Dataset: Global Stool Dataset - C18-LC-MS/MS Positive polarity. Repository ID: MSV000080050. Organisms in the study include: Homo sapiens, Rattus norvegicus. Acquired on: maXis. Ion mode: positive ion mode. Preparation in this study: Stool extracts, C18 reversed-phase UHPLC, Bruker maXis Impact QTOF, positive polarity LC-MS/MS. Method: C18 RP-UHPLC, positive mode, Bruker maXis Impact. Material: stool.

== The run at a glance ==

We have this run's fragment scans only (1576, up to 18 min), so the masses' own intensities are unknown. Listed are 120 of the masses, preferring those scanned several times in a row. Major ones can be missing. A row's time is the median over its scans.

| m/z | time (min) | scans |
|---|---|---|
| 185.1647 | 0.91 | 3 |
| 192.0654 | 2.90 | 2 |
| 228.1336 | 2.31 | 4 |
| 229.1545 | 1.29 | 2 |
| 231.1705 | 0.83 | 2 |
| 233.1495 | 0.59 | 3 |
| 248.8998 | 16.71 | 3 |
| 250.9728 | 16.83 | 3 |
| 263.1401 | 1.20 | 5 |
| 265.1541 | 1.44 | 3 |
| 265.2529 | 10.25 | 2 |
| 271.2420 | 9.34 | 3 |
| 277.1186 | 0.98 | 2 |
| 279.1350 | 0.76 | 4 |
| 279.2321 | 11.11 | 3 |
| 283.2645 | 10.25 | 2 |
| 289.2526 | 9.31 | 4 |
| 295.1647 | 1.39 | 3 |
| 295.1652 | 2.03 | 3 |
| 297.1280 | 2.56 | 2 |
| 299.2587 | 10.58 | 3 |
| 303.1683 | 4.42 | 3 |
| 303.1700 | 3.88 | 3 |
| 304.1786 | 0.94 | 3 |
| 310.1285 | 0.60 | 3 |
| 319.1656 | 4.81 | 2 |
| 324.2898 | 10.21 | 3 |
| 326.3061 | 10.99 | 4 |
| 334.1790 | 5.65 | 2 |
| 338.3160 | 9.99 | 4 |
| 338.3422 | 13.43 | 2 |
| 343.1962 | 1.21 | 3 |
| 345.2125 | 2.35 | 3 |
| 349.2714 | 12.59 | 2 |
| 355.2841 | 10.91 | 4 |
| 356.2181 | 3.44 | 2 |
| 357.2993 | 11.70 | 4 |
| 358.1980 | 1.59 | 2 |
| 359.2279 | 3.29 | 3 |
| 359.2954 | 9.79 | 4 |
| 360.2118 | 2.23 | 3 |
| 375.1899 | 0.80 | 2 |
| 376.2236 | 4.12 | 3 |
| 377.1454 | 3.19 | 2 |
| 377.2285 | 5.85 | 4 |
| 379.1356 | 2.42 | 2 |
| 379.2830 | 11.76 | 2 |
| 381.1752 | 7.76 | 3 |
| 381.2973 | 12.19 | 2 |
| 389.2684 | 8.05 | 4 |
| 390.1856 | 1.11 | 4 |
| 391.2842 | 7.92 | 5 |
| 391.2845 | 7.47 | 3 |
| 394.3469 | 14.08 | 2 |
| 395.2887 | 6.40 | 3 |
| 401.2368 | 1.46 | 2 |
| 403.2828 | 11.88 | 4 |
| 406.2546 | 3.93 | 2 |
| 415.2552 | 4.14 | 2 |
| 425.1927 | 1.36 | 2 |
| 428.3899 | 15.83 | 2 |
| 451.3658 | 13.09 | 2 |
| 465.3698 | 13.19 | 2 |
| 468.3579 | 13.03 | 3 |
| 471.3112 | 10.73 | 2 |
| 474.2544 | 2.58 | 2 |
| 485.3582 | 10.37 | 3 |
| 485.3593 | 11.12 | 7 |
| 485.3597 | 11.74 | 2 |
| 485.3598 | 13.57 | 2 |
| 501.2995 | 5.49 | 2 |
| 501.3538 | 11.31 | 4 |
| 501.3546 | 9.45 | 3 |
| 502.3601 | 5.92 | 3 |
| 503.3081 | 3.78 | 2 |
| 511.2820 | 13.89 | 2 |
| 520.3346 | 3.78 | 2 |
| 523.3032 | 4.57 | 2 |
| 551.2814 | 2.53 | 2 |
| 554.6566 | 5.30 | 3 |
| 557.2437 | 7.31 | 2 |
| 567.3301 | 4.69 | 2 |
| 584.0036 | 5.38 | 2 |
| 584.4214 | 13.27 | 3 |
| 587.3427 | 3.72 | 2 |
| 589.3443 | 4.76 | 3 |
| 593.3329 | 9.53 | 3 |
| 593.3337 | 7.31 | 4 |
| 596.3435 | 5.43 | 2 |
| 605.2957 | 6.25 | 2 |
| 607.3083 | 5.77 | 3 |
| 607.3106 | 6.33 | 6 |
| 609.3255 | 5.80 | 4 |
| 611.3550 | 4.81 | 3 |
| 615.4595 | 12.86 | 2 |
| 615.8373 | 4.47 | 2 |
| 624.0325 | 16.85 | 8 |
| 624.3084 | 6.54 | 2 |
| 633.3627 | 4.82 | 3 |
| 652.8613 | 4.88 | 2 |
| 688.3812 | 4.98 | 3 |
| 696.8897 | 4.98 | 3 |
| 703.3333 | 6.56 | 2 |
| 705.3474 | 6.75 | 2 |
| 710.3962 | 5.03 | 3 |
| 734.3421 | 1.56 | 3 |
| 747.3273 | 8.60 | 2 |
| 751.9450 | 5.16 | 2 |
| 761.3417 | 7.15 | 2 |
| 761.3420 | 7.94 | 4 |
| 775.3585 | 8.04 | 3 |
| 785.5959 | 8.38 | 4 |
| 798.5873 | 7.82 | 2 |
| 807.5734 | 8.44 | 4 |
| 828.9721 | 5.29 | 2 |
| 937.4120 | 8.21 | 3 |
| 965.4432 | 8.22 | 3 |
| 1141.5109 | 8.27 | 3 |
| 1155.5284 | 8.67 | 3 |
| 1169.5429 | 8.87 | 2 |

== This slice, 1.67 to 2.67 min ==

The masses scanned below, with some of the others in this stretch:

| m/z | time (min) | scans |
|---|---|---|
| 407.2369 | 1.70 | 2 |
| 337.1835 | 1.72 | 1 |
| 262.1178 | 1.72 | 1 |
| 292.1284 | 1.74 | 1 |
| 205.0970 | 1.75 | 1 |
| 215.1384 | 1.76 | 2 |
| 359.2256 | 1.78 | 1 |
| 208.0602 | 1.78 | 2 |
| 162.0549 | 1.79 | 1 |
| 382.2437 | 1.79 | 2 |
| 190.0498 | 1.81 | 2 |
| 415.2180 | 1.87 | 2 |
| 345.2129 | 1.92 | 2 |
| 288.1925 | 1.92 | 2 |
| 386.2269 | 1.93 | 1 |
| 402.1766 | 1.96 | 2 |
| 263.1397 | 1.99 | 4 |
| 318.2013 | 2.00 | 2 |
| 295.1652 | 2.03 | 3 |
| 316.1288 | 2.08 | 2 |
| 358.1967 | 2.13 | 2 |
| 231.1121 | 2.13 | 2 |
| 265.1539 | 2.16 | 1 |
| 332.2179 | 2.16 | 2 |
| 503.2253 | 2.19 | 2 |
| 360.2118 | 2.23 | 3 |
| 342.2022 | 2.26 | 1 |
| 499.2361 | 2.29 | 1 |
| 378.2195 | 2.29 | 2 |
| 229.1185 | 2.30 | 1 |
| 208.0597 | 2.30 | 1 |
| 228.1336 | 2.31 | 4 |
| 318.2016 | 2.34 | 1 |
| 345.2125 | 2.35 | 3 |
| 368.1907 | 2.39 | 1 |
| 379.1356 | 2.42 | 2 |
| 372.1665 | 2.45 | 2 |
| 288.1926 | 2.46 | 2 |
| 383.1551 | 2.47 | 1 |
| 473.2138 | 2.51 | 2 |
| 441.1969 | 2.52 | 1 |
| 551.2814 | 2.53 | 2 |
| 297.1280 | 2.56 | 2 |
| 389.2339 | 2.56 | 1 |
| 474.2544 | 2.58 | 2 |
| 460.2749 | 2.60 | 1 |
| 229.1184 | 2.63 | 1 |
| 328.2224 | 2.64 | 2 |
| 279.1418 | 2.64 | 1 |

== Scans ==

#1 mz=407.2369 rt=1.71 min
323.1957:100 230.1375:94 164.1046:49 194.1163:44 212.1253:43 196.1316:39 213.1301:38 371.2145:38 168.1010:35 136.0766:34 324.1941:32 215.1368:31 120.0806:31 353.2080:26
Best ion formula, uncertain: C18H35N2O8+. This scan alone may not settle the call.
Peaks:
- m/z 353.2080 C18H29N2O5+ (3 H2O lost)
- m/z 323.1957 C17H27N2O4+
- m/z 230.1375 C11H20NO4+
- m/z 194.1163 C11H16NO2+
- m/z 168.1010 C9H14NO2+
- m/z 120.0806 C8H10N+

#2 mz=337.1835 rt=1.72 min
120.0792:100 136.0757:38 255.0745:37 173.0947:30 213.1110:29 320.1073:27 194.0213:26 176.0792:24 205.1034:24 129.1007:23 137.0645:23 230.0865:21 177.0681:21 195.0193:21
Small ions: 136.0757 C8H10NO+.

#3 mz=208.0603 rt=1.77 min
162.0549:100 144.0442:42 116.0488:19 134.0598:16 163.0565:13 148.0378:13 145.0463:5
Ion formula C10H10NO4+; adduct and structure open. Likely class: Indoles and derivatives.
Peaks:
- m/z 162.0549 C9H8NO2+ (CH2O2 lost)
- m/z 144.0442 C9H6NO+ (CH2O2 + H2O lost)
- m/z 134.0598 C8H8NO+ (C2H2O3 lost)
- m/z 116.0488 C8H6N+ (C2H4O4 lost)

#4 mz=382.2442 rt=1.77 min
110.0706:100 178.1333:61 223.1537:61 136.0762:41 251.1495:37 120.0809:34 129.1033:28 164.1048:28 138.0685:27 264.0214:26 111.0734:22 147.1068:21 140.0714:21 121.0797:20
Ion formula C18H32N5O4+; adduct and structure open.
Structure candidates for C18H31N5O4 [M+H]+, most likely first:
- 21% CC(C)CC(NC(=O)C(CC(C)C)NC(=O)C(N)Cc1cnc[nH]1)C(=O)O
- 12% CC(C)CC(N)C(=O)NC(Cc1cnc[nH]1)C(=O)NC(CC(C)C)C(=O)O
- 9% CCC(C)C(NC(=O)C(NC(=O)C(N)Cc1cnc[nH]1)C(C)CC)C(=O)O
- 8% CCC(C)C(NC(=O)C(N)Cc1cnc[nH]1)C(=O)NC(CC(C)C)C(=O)O
- 5% CCC(C)C(NC(=O)C(Cc1cnc[nH]1)NC(=O)C(N)CC(C)C)C(=O)O
- 45% none of these
Peaks:
- m/z 251.1495 C12H19N4O2+
- m/z 223.1537 C11H19N4O+
- m/z 178.1333 C10H16N3+
- m/z 136.0762 C8H10NO+
- m/z 120.0809 C8H10N+
- m/z 110.0706 C5H8N3+

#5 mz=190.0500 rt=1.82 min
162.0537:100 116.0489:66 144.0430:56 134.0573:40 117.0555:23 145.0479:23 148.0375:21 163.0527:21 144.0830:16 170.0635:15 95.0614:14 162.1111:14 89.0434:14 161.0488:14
Ion formula C10H8NO3+; adduct and structure open. Much of the strong signal is not assigned to this ion.

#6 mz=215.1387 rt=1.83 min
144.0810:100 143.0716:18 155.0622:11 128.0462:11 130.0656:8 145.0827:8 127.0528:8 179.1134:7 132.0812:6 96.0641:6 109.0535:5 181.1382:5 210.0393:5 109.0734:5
Best ion formula, uncertain: C10H19N2O3+.
Peaks:
- m/z 144.0810 C10H10N+
- m/z 132.0812 C9H10N+
- m/z 130.0656 C9H8N+

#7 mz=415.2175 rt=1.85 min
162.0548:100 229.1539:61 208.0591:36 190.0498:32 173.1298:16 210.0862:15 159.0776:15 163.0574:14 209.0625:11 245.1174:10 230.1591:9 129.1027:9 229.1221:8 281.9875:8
Small ions: 129.1027 C6H13N2O+.

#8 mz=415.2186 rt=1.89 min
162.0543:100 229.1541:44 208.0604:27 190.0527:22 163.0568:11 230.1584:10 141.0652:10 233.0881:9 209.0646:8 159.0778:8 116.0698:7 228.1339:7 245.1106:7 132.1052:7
Small ions: 141.0652 C6H9N2O2+, 116.0698 C5H10NO2+.

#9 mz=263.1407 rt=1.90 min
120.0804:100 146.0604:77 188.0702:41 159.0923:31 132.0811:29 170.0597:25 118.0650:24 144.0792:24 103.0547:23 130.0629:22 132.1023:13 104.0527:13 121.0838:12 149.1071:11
Best ion formula, uncertain: C14H19N2O3+. This scan alone may not settle the call.
Peaks:
- m/z 188.0702 C11H10NO2+ (C3H9NO lost)
- m/z 170.0597 C11H8NO+
- m/z 159.0923 C10H11N2+
- m/z 149.1071 C9H13N2+
- m/z 146.0604 C9H8NO+
- m/z 132.1023 C6H14NO2+
- m/z 132.0811 C9H10N+
- m/z 120.0804 C8H10N+
- m/z 118.0650 C8H8N+
- m/z 103.0547 C8H7+

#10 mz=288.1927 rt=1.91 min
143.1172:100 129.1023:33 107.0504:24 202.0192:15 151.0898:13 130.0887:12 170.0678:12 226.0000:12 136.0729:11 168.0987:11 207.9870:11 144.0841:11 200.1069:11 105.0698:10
Small ions: 129.1023 C6H13N2O+, 105.0698 C8H9+.

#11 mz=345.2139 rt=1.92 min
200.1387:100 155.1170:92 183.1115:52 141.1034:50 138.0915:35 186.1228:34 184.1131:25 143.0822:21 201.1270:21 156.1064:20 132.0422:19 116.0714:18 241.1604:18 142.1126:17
Best ion formula, uncertain: C15H29N4O5+. This scan alone may not settle the call.
Peaks:
- m/z 200.1387 C9H18N3O2+
- m/z 186.1228 C8H16N3O2+
- m/z 183.1115 C9H15N2O2+
- m/z 155.1170 C8H15N2O+
- m/z 143.0822 C6H11N2O2+
- m/z 138.0915 C8H12NO+
- m/z 116.0714 C5H10NO2+

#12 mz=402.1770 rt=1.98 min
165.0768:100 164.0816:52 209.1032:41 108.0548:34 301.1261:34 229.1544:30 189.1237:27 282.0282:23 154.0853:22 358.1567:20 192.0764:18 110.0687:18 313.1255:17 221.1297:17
Small ions: 108.0548 C5H6N3+.

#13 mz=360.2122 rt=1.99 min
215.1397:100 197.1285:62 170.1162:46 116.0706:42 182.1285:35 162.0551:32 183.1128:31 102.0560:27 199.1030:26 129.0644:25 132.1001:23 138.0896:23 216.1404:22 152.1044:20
Best ion formula, uncertain: C16H30N3O6+.
Peaks:
- m/z 215.1397 C10H19N2O3+
- m/z 197.1285 C10H17N2O2+
- m/z 183.1128 C9H15N2O2+
- m/z 182.1285 C9H16N3O+
- m/z 170.1162 C9H16NO2+
- m/z 162.0551 C9H8NO2+
- m/z 116.0706 C5H10NO2+

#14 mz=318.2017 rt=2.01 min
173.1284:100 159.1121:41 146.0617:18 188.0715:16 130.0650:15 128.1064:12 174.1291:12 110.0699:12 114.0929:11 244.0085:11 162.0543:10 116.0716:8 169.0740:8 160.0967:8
Best ion formula, uncertain: C14H28N3O5+.
Structure candidates for C14H27N3O5 [M+H]+, most likely first:
- 7% Ser-Leu-Val, CC(C)CC(NC(=O)C(N)CO)C(=O)NC(C(=O)O)C(C)C
- 7% Leu-Ser-Val, CC(C)CC(N)C(=O)NC(CO)C(=O)NC(C(=O)O)C(C)C
- 86% none of these
Peaks:
- m/z 173.1284 C8H17N2O2+
- m/z 162.0543 C9H8NO2+
- m/z 160.0967 C7H14NO3+
- m/z 159.1121 C7H15N2O2+
- m/z 130.0650 C9H8N+
- m/z 128.1064 C7H14NO+

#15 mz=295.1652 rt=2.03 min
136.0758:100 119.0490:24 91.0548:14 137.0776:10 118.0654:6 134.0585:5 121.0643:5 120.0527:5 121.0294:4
H-Tyr-Leu-OH, CC(C)CC(NC(=O)C(N)Cc1ccc(O)cc1)C(=O)O or a close isomer (C15H22N2O4, [M+H]+). Likely class: Carboxylic acids and derivatives.
Structure candidates for C15H22N2O4 [M+H]+, most likely first:
- 38% H-Tyr-Leu-OH, CC(C)CC(NC(=O)C(N)Cc1ccc(O)cc1)C(=O)O
- 9% H-Tyr-Ile-OH, CCC(C)C(NC(=O)C(N)Cc1ccc(O)cc1)C(=O)O
- 53% none of these
Peaks:
- m/z 136.0758 C8H10NO+
- m/z 121.0643 C8H9O+
- m/z 119.0490 C8H7O+
- m/z 118.0654 C8H8N+
- m/z 91.0548 C7H7+

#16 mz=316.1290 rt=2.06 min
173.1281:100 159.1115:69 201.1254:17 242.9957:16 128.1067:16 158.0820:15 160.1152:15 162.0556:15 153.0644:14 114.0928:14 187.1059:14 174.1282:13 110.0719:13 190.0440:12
Best ion formula, uncertain: C16H18N3O4+.

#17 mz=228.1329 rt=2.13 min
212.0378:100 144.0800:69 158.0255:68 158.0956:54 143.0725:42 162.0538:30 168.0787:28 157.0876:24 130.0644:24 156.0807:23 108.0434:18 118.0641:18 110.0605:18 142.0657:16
Small ions: 118.0641 C8H8N+, 110.0605 C6H8NO+.

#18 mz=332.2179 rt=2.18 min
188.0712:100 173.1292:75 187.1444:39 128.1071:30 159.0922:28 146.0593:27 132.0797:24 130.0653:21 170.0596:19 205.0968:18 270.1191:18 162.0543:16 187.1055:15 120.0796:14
Ion C15H30N3O5+, likely [M+H]+ of C15H29N3O5; structure open. This scan alone may not settle the call.
Peaks:
- m/z 187.1444 C9H19N2O2+
- m/z 173.1292 C8H17N2O2+
- m/z 170.0596 C11H8NO+
- m/z 162.0543 C9H8NO2+
- m/z 159.0922 C10H11N2+
- m/z 146.0593 C9H8NO+
- m/z 132.0797 C9H10N+
- m/z 130.0653 C9H8N+
- m/z 128.1071 C7H14NO+
- m/z 120.0796 C8H10N+

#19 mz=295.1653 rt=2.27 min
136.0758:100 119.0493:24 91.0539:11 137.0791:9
Neutral formula C15H22N2O4 ([M+H]+); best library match H-Tyr-Leu-OH, SMILES CC(C)CC(NC(=O)C(N)Cc1ccc(O)cc1)C(=O)O. The spectrum does not separate it from H-Tyr-Ile-OH (CCC(C)C(NC(=O)C(N)Cc1ccc(O)cc1)C(=O)O). Belongs to Organic acids and derivatives / Carboxylic acids and derivatives.
Peaks:
- m/z 136.0758 C8H10NO+
- m/z 119.0493 C8H7O+
- m/z 91.0539 C7H7+

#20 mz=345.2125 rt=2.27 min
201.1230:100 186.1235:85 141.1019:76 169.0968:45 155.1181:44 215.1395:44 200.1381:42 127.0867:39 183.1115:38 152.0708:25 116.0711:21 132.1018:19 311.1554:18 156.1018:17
Ion C15H29N4O5+, likely [M+H]+ of C15H28N4O5; structure open.
Peaks:
- m/z 215.1395 C10H19N2O3+
- m/z 201.1230 C9H17N2O3+
- m/z 200.1381 C9H18N3O2+
- m/z 186.1235 C8H16N3O2+
- m/z 183.1115 C9H15N2O2+
- m/z 169.0968 C8H13N2O2+
- m/z 156.1018 C8H14NO2+
- m/z 155.1181 C8H15N2O+
- m/z 152.0708 C8H10NO2+
- m/z 141.1019 C7H13N2O+
- m/z 132.1018 C6H14NO2+
- m/z 127.0867 C6H11N2O+
- m/z 116.0711 C5H10NO2+

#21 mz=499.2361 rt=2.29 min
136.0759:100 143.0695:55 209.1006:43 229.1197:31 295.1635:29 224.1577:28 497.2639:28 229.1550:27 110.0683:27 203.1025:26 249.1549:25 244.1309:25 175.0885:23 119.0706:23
Small ions: 136.0759 C8H10NO+, 119.0706 C5H11O3+.

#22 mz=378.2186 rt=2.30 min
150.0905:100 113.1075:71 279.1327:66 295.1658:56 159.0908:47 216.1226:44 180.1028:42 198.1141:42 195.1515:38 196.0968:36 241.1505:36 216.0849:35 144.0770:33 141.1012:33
Small ions: 159.0908 C10H11N2+, 113.1075 C6H13N2+.

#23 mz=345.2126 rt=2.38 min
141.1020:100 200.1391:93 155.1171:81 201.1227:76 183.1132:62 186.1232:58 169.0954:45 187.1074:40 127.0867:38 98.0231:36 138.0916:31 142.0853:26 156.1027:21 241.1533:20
Ion C15H29N4O5+, likely [M+H]+ of C15H28N4O5; structure open.
Peaks:
- m/z 241.1533 C12H21N2O3+
- m/z 201.1227 C9H17N2O3+
- m/z 200.1391 C9H18N3O2+
- m/z 187.1074 C8H15N2O3+
- m/z 186.1232 C8H16N3O2+
- m/z 183.1132 C9H15N2O2+
- m/z 155.1171 C8H15N2O+
- m/z 142.0853 C7H12NO2+
- m/z 141.1020 C7H13N2O+
- m/z 138.0916 C8H12NO+
- m/z 127.0867 C6H11N2O+
- m/z 98.0231 C4H4NO2+

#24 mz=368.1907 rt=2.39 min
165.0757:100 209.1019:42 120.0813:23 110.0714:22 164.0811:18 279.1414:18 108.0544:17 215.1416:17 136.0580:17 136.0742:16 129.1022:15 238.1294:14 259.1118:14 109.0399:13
Small ions: 120.0813 C8H10N+.

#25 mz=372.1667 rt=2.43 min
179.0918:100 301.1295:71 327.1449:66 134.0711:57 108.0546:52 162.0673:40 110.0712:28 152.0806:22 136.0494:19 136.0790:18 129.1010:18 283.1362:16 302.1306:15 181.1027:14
Best ion formula, uncertain: C18H22N5O4+.
Peaks:
- m/z 327.1449 C17H19N4O3+ (CH3NO lost)
- m/z 301.1295 C15H17N4O3+ (C3H5NO lost)
- m/z 179.0918 C8H11N4O+
- m/z 162.0673 C10H10O2+•
- m/z 152.0806 C7H10N3O+
- m/z 136.0494 C6H6N3O+
- m/z 134.0711 C7H8N3+
- m/z 110.0712 C5H8N3+
- m/z 108.0546 C5H6N3+

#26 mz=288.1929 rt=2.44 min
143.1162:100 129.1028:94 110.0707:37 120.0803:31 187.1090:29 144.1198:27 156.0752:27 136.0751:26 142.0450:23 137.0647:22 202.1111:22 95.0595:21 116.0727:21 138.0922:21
Best ion formula, uncertain: C13H26N3O4+. This scan alone may not settle the call. Much of the strong signal is not assigned to this ion.

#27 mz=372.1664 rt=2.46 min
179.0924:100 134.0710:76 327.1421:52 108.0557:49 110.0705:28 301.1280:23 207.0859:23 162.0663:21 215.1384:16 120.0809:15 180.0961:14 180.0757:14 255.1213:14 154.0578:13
Best ion formula, uncertain: C18H22N5O4+.
Peaks:
- m/z 301.1280 C15H17N4O3+ (C3H5NO lost)
- m/z 255.1213 C11H17N3O4+•
- m/z 180.0757 C8H10N3O2+
- m/z 179.0924 C8H11N4O+
- m/z 162.0663 C8H8N3O+
- m/z 134.0710 C7H8N3+
- m/z 120.0809 C8H10N+
- m/z 110.0705 C5H8N3+
- m/z 108.0557 C5H6N3+

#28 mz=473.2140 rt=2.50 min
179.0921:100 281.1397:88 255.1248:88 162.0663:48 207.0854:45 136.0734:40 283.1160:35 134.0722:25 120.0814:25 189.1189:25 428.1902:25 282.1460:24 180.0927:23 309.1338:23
Neutral losses: CH3NO to 428.1902. Small ions: 120.0814 C8H10N+.

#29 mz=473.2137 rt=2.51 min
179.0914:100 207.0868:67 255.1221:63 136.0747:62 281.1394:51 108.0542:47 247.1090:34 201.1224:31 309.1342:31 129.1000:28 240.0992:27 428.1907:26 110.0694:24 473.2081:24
Neutral losses: CH3NO to 428.1907.

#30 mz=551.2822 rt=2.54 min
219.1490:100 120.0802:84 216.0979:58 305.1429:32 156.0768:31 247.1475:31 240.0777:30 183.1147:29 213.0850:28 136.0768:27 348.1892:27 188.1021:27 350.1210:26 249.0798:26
Best ion formula, uncertain: C25H39N6O8+. This spectrum alone may not be enough to confirm it.
Structure candidates for C25H38N6O8 [M+H]+, most likely first:
- 10% CC(C)CC(N)C(=O)NC(CCC(N)=O)C(=O)NCC(=O)NC(Cc1ccccc1)C(=O)NC(CO)C(=O)O (in silico)
- 90% none of these
Peaks:
- m/z 247.1475 C19H19+
- m/z 219.1490 C13H19N2O+
- m/z 216.0979 C8H14N3O4+
- m/z 188.1021 C7H14N3O3+
- m/z 156.0768 C6H10N3O2+
- m/z 120.0802 C8H10N+

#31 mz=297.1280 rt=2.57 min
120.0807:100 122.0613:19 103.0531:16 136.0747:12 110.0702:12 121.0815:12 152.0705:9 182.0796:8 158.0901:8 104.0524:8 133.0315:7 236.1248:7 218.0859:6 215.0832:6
Ion C14H21N2O3S+, likely [M+H]+ of C14H20N2O3S; structure open. Likely class: Carboxylic acids and derivatives.
Structure candidates for C14H20N2O3S [M+H]+, most likely first:
- 20% H-Phe-Met-OH, CSCCC(NC(=O)C(N)Cc1ccccc1)C(=O)O
- 80% none of these
Peaks:
- m/z 215.0832 C9H15N2O2S+ (C5H6O lost)
- m/z 152.0705 C8H10NO2+
- m/z 136.0747 C8H10NO+
- m/z 133.0315 C5H9O2S+
- m/z 120.0807 C8H10N+
- m/z 104.0524 C4H10NS+
- m/z 103.0531 C8H7+

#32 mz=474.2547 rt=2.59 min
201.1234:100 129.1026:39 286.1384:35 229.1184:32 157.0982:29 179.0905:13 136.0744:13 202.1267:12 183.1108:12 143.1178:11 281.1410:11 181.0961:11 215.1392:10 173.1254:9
Ion C20H36N5O8+, likely [M+H]+ of C20H35N5O8; structure open. This scan alone may not settle the call.
Peaks:
- m/z 286.1384 C12H20N3O5+
- m/z 281.1410 C18H19NO2+•
- m/z 229.1184 C10H17N2O4+
- m/z 215.1392 C10H19N2O3+
- m/z 201.1234 C9H17N2O3+
- m/z 183.1108 C7H13N5O+•
- m/z 181.0961 C9H13N2O2+
- m/z 179.0905 C7H15O5+
- m/z 143.1178 C7H15N2O+
- m/z 129.1026 C6H13N2O+

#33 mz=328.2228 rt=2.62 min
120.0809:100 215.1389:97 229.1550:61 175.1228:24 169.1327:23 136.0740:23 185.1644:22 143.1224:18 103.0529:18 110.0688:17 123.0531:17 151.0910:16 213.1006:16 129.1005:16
Best ion formula, uncertain: C16H30N3O4+.

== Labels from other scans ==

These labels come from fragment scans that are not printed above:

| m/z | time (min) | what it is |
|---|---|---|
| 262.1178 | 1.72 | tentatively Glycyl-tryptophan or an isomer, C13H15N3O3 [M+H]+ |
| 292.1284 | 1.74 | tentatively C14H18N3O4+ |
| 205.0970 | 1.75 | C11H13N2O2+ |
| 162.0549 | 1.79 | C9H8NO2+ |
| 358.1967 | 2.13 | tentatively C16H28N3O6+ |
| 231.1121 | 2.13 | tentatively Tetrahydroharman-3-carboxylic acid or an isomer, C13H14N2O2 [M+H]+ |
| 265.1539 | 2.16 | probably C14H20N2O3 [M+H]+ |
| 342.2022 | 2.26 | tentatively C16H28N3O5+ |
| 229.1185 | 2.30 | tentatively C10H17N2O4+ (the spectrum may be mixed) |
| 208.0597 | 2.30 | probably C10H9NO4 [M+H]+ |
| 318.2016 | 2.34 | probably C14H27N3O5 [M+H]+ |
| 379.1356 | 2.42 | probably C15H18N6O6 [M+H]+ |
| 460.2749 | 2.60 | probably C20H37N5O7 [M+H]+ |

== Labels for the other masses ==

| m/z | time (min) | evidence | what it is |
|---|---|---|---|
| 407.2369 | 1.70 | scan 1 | tentatively C18H35N2O8+ |
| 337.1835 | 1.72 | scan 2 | unknown |
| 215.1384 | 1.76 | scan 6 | tentatively C10H19N2O3+ |
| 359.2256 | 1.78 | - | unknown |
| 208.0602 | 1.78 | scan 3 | C10H10NO4+ |
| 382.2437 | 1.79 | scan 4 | C18H32N5O4+ |
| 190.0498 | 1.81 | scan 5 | probably C10H8NO3+ (the spectrum may be mixed) |
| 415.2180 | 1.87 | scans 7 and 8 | unknown |
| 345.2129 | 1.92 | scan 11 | tentatively C15H29N4O5+ |
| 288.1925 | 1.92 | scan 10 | unknown |
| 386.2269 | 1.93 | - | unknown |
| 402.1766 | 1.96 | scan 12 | unknown |
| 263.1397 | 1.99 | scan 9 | tentatively C14H19N2O3+ |
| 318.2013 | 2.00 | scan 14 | tentatively C14H28N3O5+ |
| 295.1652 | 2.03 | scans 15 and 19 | H-Tyr-Leu-OH or an isomer, C15H22N2O4 [M+H]+ |
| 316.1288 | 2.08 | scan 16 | tentatively C16H18N3O4+ |
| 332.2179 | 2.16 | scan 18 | probably C15H29N3O5 [M+H]+ |
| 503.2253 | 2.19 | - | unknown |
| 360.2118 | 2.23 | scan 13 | tentatively C16H30N3O6+ |
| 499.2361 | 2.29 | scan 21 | unknown |
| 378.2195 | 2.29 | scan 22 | unknown |
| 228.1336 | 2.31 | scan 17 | unknown |
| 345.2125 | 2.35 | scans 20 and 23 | probably C15H28N4O5 [M+H]+ |
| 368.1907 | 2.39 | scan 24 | unknown |
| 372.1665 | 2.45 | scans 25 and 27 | tentatively C18H22N5O4+ |
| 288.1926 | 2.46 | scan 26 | tentatively C13H26N3O4+ (the spectrum may be mixed) |
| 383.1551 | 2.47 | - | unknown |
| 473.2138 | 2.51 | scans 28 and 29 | unknown |
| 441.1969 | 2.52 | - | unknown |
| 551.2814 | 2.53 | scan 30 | tentatively C25H39N6O8+ |
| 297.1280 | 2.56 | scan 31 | probably C14H20N2O3S [M+H]+ |
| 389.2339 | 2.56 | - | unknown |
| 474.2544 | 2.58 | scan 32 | probably C20H35N5O8 [M+H]+ |
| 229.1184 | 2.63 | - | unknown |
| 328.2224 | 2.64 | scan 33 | tentatively C16H30N3O4+ |
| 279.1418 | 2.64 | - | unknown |